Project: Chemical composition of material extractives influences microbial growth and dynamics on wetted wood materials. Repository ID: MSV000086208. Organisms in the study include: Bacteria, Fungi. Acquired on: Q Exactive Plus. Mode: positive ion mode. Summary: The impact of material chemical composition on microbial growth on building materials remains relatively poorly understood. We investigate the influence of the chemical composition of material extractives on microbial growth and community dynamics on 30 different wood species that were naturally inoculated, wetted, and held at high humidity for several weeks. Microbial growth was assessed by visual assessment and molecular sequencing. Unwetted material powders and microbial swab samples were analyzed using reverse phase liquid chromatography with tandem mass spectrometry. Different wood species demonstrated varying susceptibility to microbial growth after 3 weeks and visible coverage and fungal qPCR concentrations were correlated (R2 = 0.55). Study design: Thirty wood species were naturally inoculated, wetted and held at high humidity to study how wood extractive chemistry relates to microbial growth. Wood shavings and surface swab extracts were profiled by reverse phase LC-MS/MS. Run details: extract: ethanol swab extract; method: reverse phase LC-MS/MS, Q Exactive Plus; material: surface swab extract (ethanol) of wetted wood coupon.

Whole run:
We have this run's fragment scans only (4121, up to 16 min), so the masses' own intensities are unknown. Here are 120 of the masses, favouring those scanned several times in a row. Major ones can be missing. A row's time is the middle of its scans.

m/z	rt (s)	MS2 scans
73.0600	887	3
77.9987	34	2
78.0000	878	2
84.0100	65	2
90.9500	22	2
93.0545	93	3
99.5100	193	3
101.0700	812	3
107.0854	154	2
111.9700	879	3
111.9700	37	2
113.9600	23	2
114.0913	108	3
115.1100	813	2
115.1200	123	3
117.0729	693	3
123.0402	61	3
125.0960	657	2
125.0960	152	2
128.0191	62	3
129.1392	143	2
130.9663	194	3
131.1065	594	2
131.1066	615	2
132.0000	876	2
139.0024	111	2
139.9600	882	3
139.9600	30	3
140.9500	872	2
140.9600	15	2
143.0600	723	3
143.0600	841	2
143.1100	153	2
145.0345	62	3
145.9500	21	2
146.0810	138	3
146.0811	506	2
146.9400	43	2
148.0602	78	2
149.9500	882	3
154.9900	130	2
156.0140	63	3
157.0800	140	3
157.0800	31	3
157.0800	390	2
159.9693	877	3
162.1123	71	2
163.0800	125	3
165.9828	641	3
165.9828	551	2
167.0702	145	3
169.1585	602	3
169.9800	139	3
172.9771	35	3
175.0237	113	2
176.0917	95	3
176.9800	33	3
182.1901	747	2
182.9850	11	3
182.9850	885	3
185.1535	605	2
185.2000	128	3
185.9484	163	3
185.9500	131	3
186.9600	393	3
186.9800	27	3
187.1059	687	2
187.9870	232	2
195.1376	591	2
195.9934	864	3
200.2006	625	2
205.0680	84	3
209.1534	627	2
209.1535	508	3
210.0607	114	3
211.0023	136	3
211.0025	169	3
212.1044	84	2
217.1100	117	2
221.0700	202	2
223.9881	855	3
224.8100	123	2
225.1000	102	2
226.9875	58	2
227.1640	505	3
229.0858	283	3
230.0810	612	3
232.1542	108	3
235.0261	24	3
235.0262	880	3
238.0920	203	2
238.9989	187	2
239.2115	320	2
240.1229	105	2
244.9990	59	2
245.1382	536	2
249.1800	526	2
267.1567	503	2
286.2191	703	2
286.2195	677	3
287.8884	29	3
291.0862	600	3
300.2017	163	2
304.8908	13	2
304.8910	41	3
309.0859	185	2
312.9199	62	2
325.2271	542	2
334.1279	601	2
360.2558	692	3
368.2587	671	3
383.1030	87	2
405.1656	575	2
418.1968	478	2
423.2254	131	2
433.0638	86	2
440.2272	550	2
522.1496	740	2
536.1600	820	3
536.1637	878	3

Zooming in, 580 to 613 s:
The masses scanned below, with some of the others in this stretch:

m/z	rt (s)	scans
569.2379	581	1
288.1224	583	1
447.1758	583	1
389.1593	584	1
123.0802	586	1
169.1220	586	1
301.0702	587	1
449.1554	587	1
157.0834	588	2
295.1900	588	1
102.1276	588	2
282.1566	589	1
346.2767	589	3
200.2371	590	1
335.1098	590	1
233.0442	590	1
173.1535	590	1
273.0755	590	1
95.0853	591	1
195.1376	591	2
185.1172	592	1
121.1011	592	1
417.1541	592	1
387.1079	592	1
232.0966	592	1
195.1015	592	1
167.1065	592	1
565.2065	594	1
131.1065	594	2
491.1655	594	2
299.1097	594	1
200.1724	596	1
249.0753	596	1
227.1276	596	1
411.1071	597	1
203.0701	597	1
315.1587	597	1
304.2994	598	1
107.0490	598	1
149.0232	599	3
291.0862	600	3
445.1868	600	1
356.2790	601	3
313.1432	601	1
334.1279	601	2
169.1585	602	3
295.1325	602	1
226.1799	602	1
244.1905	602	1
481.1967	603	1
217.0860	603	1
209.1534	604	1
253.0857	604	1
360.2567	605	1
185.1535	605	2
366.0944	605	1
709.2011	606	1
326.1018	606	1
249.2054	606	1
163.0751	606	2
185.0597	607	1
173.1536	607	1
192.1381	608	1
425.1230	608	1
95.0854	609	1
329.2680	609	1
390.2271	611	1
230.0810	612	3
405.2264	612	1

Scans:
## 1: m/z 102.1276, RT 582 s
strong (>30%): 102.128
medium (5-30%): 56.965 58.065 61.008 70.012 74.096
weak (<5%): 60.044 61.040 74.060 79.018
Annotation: The ion is C6H16N+.

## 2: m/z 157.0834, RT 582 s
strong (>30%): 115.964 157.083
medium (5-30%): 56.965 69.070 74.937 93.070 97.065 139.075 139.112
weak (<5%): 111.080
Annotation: Best ion formula, uncertain: C6H14NaO3+. The call may need more than this one scan.

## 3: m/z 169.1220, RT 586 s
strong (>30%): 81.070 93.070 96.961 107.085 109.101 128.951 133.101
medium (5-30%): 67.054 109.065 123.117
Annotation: Likely formula C10H16O2 ([M+H]+, ion C10H17O2+). Confidence 0.94.
Peak assignments: 67.054 C5H7+; 81.070 C6H9+ (C4H8O2 lost); 93.070 C7H9+ (C3H8O2 lost); 107.085 C8H11+ (C2H6O2 lost); 109.065 C7H9O+ (C3H8O lost); 109.101 C8H13+ (C2H4O2 lost); 123.117 C9H15+ (CH2O2 lost); 133.101 C10H13+ (2 H2O lost)

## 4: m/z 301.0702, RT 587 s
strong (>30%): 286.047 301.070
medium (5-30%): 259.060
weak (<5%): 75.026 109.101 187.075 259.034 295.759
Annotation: The ion is C16H13O6+. Confidence 0.99.
Peak assignments: 187.075 C12H11O2+; 259.060 C14H11O5+ (C2H2O lost); 301.070 C16H13O6+ precursor

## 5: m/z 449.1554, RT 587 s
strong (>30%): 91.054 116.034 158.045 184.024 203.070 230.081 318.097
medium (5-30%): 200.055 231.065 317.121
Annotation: Candidate ion formulas, none certain: C21H25N2O9+, score 0.10. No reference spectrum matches.

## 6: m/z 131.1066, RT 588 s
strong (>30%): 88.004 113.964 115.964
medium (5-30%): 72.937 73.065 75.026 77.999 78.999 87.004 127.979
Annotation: Best ion formula, uncertain: C7H15O2+. Another ion of the same compound would help confirm this. Much of the strong signal is not assigned to this ion.

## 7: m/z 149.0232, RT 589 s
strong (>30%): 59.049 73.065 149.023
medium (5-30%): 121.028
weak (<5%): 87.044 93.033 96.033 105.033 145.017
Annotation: Best ion formula, uncertain: C8H5O3+. Possibly formed in the source.

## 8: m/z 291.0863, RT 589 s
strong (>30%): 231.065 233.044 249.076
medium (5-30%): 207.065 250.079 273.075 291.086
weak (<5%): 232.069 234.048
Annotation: Fonsecin, C15H14O6, [M+H]+, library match (level 2). SMILES COc1cc(O)cc2cc3c(c(O)c12)C(=O)CC(C)(O)O3 No standard was run, so an isomer is possible.
Peak assignments: 207.065 C11H11O4+ (C4H4O2 lost); 231.065 C13H11O4+ (C2H4O2 lost); 233.044 C12H9O5+ (C3H6O lost); 249.076 C13H13O5+ (C2H2O lost); 273.075 C15H13O5+ (H2O lost); 291.086 C15H15O6+ precursor

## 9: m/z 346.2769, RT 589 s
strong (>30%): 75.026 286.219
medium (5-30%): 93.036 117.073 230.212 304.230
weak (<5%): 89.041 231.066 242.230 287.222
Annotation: Neutral losses: C3H6 to 304.230. Candidate ion formulas, none certain: C19H40NO2S+, score 0.15. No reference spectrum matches.

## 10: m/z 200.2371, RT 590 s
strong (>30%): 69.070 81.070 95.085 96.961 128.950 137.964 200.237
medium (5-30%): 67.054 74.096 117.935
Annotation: The ion is C13H30N+. This scan alone may not settle the call. Much of the strong signal is not assigned to this ion.

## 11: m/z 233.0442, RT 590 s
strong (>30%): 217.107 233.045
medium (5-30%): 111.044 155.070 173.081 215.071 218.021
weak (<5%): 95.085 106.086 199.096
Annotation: Likely formula C12H8O5 ([M+H]+, ion C12H9O5+).

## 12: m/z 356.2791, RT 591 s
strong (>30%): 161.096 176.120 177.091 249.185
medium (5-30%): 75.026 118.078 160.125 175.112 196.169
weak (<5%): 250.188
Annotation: [M+NH4]+ of C20H34O4; best candidate, uncertain: 1,4-bis(2-tert-butylperoxypropan-2-yl)benzene, CC(C)(C)OOC(C)(C)c1ccc(C(C)(C)OOC(C)(C)C)cc1. Confidence 0.57.
Peak assignments: 161.096 C11H13O+; 175.112 C12H15O+; 177.091 C11H13O2+; 196.169 C12H22NO+
Ranked candidates for C20H34O4 [M+NH4]+: 1,4-bis(2-tert-butylperoxypropan-2-yl)benzene, CC(C)(C)OOC(C)(C)c1ccc(C(C)(C)OOC(C)(C)C)cc1: 0.57; other: 0.43

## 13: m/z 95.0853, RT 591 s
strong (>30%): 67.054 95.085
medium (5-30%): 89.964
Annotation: Likely formula C7H12O ([M+H-H2O]+, ion C7H11+). This scan alone may not settle the call. Confidence 0.82.
Peak assignments: 67.054 C5H7+ (C2H4 lost); 95.085 C7H11+ precursor
Ranked candidates for C7H12O [M+H-H2O]+: 2E,4Z-Heptadien-1-ol, CCC=CC=CCO: 0.19; other: 0.81

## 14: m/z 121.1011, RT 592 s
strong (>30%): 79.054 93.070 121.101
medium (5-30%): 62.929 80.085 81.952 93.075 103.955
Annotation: The ion is C9H13+. This scan alone may not settle the call. Confidence 0.98.
Peak assignments: 79.054 C6H7+ (C3H6 lost); 93.070 C7H9+ (C2H4 lost); 121.101 C9H13+ precursor

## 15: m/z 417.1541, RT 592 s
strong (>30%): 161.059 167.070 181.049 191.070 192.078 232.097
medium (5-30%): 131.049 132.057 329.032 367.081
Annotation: Best ion formula, uncertain: C22H25O8+. Confidence 0.84.
Peak assignments: 131.049 C9H7O+; 161.059 C10H9O2+; 167.070 C9H11O3+; 181.049 C9H9O4+; 191.070 C11H11O3+

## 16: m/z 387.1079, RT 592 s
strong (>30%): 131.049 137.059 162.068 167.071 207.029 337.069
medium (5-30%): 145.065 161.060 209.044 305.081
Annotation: [M+H]+ of C20H18O8; a weak lead is Cleomiscosin B, COc1cc(C2Oc3c(c(OC)cc4ccc(=O)oc34)OC2CO)ccc1O or something close to it. Confidence 0.51. Likely class: Coumarinolignans.
Peak assignments: 131.049 C9H7O+; 137.059 C8H9O2+; 145.065 C10H9O+; 161.060 C10H9O2+; 167.071 C9H11O3+; 207.029 C10H7O5+; 209.044 C10H9O5+; 305.081 C19H13O4+; 337.069 C19H13O6+
Ranked candidates for C20H18O8 [M+H]+: Cleomiscosin B, COc1cc(C2Oc3c(c(OC)cc4ccc(=O)oc34)OC2CO)ccc1O: 0.36; Cleomiscosin A, COc1cc(C2Oc3c(OC)cc4ccc(=O)oc4c3OC2CO)ccc1O: 0.23; COc1ccc(C2Oc3c(OC)cc4ccc(=O)oc4c3OC2CO)cc1O: 0.06; other: 0.35

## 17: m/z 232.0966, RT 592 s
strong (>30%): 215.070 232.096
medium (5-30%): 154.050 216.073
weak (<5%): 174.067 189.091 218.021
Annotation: Best ion formula, uncertain: C13H14NO3+. Confidence 0.84.
Peak assignments: 154.050 C7H8NO3+ (C6H6 lost); 215.070 C13H11O3+ (NH3 lost); 232.096 C13H14NO3+ precursor

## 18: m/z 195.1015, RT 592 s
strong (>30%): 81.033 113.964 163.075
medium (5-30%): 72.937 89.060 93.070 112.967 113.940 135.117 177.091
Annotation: Likely formula C11H14O3 ([M+H]+, ion C11H15O3+). Much of the strong signal is not assigned to this ion.

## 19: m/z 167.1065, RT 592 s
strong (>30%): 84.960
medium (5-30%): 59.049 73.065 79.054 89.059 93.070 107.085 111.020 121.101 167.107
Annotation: Likely formula C10H14O2 ([M+H]+, ion C10H15O2+).

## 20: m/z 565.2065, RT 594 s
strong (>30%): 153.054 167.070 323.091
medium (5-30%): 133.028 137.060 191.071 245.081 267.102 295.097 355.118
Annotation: Best ion formula, uncertain: C31H33O10+. Confidence 0.77.
Peak assignments: 133.028 C8H5O2+; 137.060 C8H9O2+; 153.054 C8H9O3+; 167.070 C9H11O3+; 191.071 C11H11O3+; 245.081 C14H13O4+; 267.102 C17H15O3+; 295.097 C18H15O4+; 323.091 C19H15O5+; 355.118 C20H19O6+

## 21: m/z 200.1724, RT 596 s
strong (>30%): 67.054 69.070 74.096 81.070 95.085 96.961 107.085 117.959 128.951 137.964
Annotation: Likely formula C12H22O2 ([M+H]+, ion C12H23O2+). What was isolated is the M+1 isotope of that ion. Confidence 0.73.

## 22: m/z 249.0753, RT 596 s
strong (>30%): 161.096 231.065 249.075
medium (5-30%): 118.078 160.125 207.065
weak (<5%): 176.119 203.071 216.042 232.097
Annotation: The ion is C13H13O5+. Confidence 0.94.
Peak assignments: 161.096 C11H13O+ (C2O4 lost); 203.071 C12H11O3+ (CH2O2 lost); 207.065 C11H11O4+ (C2H2O lost); 231.065 C13H11O4+ (H2O lost); 249.075 C13H13O5+ precursor

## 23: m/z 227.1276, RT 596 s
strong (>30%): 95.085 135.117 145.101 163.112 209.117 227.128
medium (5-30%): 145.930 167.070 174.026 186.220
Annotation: The ion is C12H19O4+. Confidence 0.94.
Peak assignments: 95.085 C7H11+; 135.117 C10H15+ (C2H4O4 lost); 145.101 C11H13+; 163.112 C11H15O+ (CH2O2 + H2O lost); 167.070 C9H11O3+ (C3H8O lost); 209.117 C12H17O3+ (H2O lost); 227.128 C12H19O4+ precursor

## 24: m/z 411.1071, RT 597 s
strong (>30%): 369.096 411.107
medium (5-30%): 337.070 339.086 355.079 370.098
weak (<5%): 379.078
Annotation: Likely formula C22H18O8 ([M+H]+, ion C22H19O8+). Confidence 0.97. Likely class: Coumarins and derivatives.
Peak assignments: 337.070 C19H13O6+ (C3H6O2 lost); 339.086 C19H15O6+ (C3H4O2 lost); 355.079 C19H15O7+ (C3H4O lost); 369.096 C20H17O7+ (C2H2O lost); 379.078 C21H15O7+ (CH4O lost); 411.107 C22H19O8+ precursor
Ranked candidates for C22H18O8 [M+H]+: Orlandin, COc1cc(=O)oc2c(-c3c(O)cc(C)c4c(OC)cc(=O)oc34)c(O)cc(C)c12: 0.17; COc1cc(C)c2c(O)cc(=O)oc2c1-c1c(OC)cc(C)c2c(O)cc(=O)oc12: 0.09; COc1cc(C)c2c(OC)cc(=O)oc2c1-c1c(O)cc(C)c2c(O)cc(=O)oc12 (in silico): 0.04; other: 0.70

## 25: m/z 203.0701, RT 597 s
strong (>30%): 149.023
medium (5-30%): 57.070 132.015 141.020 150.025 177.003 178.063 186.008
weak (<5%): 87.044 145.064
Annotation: The ion is C12H11O3+. This scan alone may not settle the call. Confidence 0.97.
Peak assignments: 87.044 C4H7O2+; 149.023 C8H5O3+ (C4H6 lost)

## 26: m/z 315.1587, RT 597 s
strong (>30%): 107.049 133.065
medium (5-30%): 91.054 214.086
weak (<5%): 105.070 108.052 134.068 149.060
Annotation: Formula C19H22O4, ion [M+H]+. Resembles Platyphyllonol (O=C(CCc1ccc(O)cc1)CC(O)CCc1ccc(O)cc1) but not peak for peak; possibly an isomer.
Peak assignments: 105.070 C8H9+; 107.049 C7H7O+; 133.065 C9H9O+

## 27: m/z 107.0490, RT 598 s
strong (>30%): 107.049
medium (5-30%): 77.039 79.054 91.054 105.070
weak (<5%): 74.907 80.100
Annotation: The ion is C7H7O+.

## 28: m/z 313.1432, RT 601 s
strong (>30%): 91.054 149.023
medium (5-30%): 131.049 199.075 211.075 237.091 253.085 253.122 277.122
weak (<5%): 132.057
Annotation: Likely formula C19H20O4 ([M+H]+, ion C19H21O4+). Confidence 0.94.
Peak assignments: 91.054 C7H7+; 131.049 C9H7O+; 149.023 C8H5O3+; 199.075 C13H11O2+; 211.075 C14H11O2+; 237.091 C16H13O2+ (C3H8O2 lost); 253.085 C16H13O3+ (C3H8O lost); 253.122 C17H17O2+ (C2H4O2 lost); 277.122 C19H17O2+ (2 H2O lost)

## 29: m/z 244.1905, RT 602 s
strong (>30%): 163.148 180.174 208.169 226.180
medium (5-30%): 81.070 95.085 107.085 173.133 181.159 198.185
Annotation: Likely formula C13H25NO3 ([M+H]+, ion C13H26NO3+). Confidence 0.96. Likely class: Fatty Acyls.
Peak assignments: 81.070 C6H9+; 95.085 C7H11+; 107.085 C8H11+; 163.148 C12H19+; 173.133 C13H17+; 180.174 C12H22N+ (CH2O2 + H2O lost); 181.159 C12H21O+ (CH5NO2 lost); 198.185 C12H24NO+ (CH2O2 lost); 208.169 C13H22NO+ (2 H2O lost); 226.180 C13H24NO2+ (H2O lost)
Ranked candidates for C13H25NO3 [M+H]+: 13-amino-13-oxotridecanoic acid, NC(=O)CCCCCCCCCCCC(=O)O (in silico): 0.21; other: 0.79

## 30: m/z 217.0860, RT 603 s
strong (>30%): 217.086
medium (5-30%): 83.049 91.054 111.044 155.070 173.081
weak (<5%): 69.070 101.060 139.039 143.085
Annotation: Likely formula C13H12O3 ([M+H]+, ion C13H13O3+). Confidence 0.96.
Peak assignments: 69.070 C5H9+; 83.049 C5H7O+; 91.054 C7H7+; 101.060 C5H9O2+; 111.044 C6H7O2+; 139.039 C7H7O3+ (C6H6 lost); 143.085 C11H11+ (C2H2O3 lost); 217.086 C13H13O3+ precursor
Ranked candidates for C13H12O3 [M+H]+: 2-benzyl-3-hydroxy-6-methylpyran-4-one, Cc1cc(=O)c(O)c(Cc2ccccc2)o1: 0.09; Cc1cc(Cc2ccccc2)oc(=O)c1O (in silico): 0.03; other: 0.88

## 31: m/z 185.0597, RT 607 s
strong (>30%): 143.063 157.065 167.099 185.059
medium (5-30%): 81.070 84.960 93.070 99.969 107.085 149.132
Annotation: Best ion formula, uncertain: C12H9O2+. Much of the strong signal is not assigned to this ion.

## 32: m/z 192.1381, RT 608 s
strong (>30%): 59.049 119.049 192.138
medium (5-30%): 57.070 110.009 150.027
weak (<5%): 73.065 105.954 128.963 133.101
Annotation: The ion is C12H18NO+. Confidence 1.00. Likely class: Benzene and substituted derivatives.
Peak assignments: 57.070 C4H9+; 59.049 C3H7O+; 119.049 C8H7O+ (C4H11N lost); 192.138 C12H18NO+ precursor

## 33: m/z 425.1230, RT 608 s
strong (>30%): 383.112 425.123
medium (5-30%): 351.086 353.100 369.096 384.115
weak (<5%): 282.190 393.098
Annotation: Likely formula C23H20O8 ([M+H]+, ion C23H21O8+). Confidence 0.96. Likely class: Coumarins and derivatives.
Peak assignments: 351.086 C20H15O6+ (C3H6O2 lost); 353.100 C20H17O6+ (C3H4O2 lost); 369.096 C20H17O7+ (C3H4O lost); 383.112 C21H19O7+ (C2H2O lost); 393.098 C22H17O7+ (CH4O lost); 425.123 C23H21O8+ precursor
Ranked candidates for C23H20O8 [M+H]+: demethylkotanin, COc1cc(C)c2c(OC)cc(=O)oc2c1-c1c(O)cc(C)c2c(OC)cc(=O)oc12: 0.19; Isokotanin B, COc1cc2oc(=O)cc(OC)c2c(C)c1-c1c(O)cc2oc(=O)cc(OC)c2c1C: 0.05; COc1cc(C)c2c(OC)cc(=O)oc2c1-c1c(O)cc2oc(=O)cc(OC)c2c1C: 0.04; other: 0.72

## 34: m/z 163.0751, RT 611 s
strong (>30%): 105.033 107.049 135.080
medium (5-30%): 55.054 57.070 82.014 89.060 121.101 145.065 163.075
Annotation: The ion is C10H11O2+. Confidence 1.00.
Peak assignments: 55.054 C4H7+; 105.033 C7H5O+ (C3H6O lost); 107.049 C7H7O+ (C3H4O lost); 135.080 C9H11O+ (CO lost); 145.065 C10H9O+ (H2O lost); 163.075 C10H11O2+ precursor

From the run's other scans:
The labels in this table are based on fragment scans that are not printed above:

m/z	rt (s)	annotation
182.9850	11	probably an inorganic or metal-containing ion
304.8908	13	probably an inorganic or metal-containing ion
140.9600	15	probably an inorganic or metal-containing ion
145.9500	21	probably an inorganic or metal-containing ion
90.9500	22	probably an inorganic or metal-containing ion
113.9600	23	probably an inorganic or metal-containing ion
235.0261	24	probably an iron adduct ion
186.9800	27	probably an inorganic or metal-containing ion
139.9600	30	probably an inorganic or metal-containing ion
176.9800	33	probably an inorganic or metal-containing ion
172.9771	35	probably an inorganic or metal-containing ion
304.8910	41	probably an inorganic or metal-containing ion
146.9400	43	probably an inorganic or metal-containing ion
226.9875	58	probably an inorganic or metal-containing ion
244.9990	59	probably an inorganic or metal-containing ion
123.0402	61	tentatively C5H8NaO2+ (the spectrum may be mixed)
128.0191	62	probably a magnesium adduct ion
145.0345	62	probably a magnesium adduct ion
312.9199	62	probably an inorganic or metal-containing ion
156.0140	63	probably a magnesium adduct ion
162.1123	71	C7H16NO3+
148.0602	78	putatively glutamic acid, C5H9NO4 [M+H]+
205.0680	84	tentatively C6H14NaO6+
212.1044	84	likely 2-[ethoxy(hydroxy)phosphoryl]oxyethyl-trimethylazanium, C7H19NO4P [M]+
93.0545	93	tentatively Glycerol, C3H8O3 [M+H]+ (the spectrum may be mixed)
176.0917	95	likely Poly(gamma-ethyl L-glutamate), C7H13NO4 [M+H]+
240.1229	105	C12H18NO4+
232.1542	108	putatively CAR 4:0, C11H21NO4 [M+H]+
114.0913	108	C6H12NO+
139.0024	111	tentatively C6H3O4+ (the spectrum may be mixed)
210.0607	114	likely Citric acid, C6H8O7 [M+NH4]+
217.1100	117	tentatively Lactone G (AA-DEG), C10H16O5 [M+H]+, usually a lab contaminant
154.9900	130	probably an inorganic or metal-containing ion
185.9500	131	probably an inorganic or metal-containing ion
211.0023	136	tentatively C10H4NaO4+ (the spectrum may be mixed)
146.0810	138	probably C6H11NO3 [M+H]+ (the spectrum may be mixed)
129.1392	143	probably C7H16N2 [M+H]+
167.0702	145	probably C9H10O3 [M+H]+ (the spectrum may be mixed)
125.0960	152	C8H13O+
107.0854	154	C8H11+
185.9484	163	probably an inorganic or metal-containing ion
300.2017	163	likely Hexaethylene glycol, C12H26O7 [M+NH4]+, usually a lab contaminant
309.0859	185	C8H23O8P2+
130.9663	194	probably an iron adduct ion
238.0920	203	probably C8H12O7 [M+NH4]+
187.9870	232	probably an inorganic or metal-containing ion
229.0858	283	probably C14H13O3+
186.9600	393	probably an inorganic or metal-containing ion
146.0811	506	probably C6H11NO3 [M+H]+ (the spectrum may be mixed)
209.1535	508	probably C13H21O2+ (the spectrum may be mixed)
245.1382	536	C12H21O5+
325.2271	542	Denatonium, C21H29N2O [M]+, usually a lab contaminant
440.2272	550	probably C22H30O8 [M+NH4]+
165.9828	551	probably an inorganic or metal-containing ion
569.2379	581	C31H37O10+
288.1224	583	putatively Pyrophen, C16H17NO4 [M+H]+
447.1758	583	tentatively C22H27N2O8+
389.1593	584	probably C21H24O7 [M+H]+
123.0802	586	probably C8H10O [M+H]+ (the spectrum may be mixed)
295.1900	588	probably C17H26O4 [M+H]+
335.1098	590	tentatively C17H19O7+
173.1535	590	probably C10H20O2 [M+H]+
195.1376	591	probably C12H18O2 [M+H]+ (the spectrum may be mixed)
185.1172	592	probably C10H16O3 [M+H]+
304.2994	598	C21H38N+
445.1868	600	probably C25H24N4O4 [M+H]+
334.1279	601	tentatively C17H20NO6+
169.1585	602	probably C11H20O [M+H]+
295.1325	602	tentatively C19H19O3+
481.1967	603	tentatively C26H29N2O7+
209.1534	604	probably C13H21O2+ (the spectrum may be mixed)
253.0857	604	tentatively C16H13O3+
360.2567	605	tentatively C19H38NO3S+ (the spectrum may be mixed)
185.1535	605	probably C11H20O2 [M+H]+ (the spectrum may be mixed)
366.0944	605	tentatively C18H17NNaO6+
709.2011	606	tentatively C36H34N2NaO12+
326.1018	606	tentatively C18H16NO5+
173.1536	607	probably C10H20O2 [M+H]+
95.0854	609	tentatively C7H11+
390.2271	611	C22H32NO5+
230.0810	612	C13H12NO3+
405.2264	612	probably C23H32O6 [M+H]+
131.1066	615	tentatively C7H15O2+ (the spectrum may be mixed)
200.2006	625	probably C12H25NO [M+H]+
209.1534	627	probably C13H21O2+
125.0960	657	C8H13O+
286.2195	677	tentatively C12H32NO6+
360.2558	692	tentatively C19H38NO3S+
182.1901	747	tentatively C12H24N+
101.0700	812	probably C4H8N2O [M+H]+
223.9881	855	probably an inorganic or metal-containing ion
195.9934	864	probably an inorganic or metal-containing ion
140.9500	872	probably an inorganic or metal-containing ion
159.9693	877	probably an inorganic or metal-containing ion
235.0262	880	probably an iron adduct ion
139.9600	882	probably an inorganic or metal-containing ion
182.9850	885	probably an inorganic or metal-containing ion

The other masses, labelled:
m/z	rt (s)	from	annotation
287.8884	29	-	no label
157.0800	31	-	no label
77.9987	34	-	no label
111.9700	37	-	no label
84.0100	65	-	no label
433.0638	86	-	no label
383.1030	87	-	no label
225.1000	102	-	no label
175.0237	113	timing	probably [M+H-H2O]+ of the molecule that gives 210.0607 (likely Citric acid)
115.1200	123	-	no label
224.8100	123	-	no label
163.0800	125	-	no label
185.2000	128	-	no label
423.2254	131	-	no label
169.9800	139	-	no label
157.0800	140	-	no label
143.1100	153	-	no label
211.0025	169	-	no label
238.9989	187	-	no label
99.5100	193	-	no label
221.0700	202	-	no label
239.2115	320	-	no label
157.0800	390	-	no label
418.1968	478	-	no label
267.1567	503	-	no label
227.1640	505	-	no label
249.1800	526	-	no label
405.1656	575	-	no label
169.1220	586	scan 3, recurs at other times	probably C10H16O2 [M+H]+ (perhaps background, or a peak's tail)
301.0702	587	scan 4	C16H13O6+
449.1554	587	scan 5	no label
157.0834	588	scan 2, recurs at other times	tentatively C6H14NaO3+ (perhaps background, or a peak's tail)
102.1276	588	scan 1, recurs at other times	probably C6H16N+ (perhaps background, or a peak's tail)
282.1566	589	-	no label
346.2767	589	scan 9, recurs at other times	no label (perhaps background, or a peak's tail)
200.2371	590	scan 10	probably C13H30N+ (the spectrum may be mixed)
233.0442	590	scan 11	probably C12H8O5 [M+H]+
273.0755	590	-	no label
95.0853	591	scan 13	probably C7H12O [M+H-H2O]+
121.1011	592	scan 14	probably C9H13+
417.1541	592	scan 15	tentatively C22H25O8+
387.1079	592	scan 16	tentatively Cleomiscosin B or an isomer, C20H18O8 [M+H]+
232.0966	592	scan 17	tentatively C13H14NO3+
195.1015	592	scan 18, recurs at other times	probably C11H14O3 [M+H]+ (the spectrum may be mixed) (perhaps background, or a peak's tail)
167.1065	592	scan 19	probably C10H14O2 [M+H]+
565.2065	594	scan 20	tentatively C31H33O10+
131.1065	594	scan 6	tentatively C7H15O2+ (the spectrum may be mixed)
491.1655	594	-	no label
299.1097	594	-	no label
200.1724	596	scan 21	perhaps an isotope peak of C12H23O2+
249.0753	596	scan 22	C13H13O5+
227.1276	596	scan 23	C12H19O4+
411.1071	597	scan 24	probably C22H18O8 [M+H]+
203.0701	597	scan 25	probably C12H11O3+
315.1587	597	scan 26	tentatively Platyphyllonol or an isomer, C19H22O4 [M+H]+
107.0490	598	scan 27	probably C7H7O+
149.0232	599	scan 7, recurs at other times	tentatively C8H5O3+ (perhaps background, or a peak's tail)
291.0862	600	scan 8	putatively Fonsecin, C15H14O6 [M+H]+
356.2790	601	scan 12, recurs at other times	tentatively 1,4-bis(2-tert-butylperoxypropan-2-yl)benzene, C20H34O4 [M+NH4]+, usually a lab contaminant (perhaps background, or a peak's tail)
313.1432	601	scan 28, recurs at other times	probably C19H20O4 [M+H]+ (perhaps background, or a peak's tail)
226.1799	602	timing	probably [M+H-H2O]+ of the molecule that gives 244.1905 (C13H25NO3)
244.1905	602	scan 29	probably C13H25NO3 [M+H]+
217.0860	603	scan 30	probably C13H12O3 [M+H]+
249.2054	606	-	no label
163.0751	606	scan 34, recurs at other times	C10H11O2+ (perhaps background, or a peak's tail)
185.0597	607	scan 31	tentatively C12H9O2+ (the spectrum may be mixed)
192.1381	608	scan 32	C12H18NO+
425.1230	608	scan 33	probably C23H20O8 [M+H]+
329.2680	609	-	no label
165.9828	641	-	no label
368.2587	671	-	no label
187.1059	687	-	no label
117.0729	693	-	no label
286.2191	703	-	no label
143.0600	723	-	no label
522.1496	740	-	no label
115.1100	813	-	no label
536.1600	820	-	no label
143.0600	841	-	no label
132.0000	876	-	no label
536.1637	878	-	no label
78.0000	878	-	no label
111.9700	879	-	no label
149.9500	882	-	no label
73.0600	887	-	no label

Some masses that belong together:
- At 114 s, 2 masses probably come from one molecule, likely Citric acid (C6H8O7): 210.0607 [M+NH4]+ and 175.0237 [M+H-H2O]+.
- At 602 s, 2 masses probably come from one molecule, C13H25NO3: 244.1905 [M+H]+ and 226.1799 [M+H-H2O]+.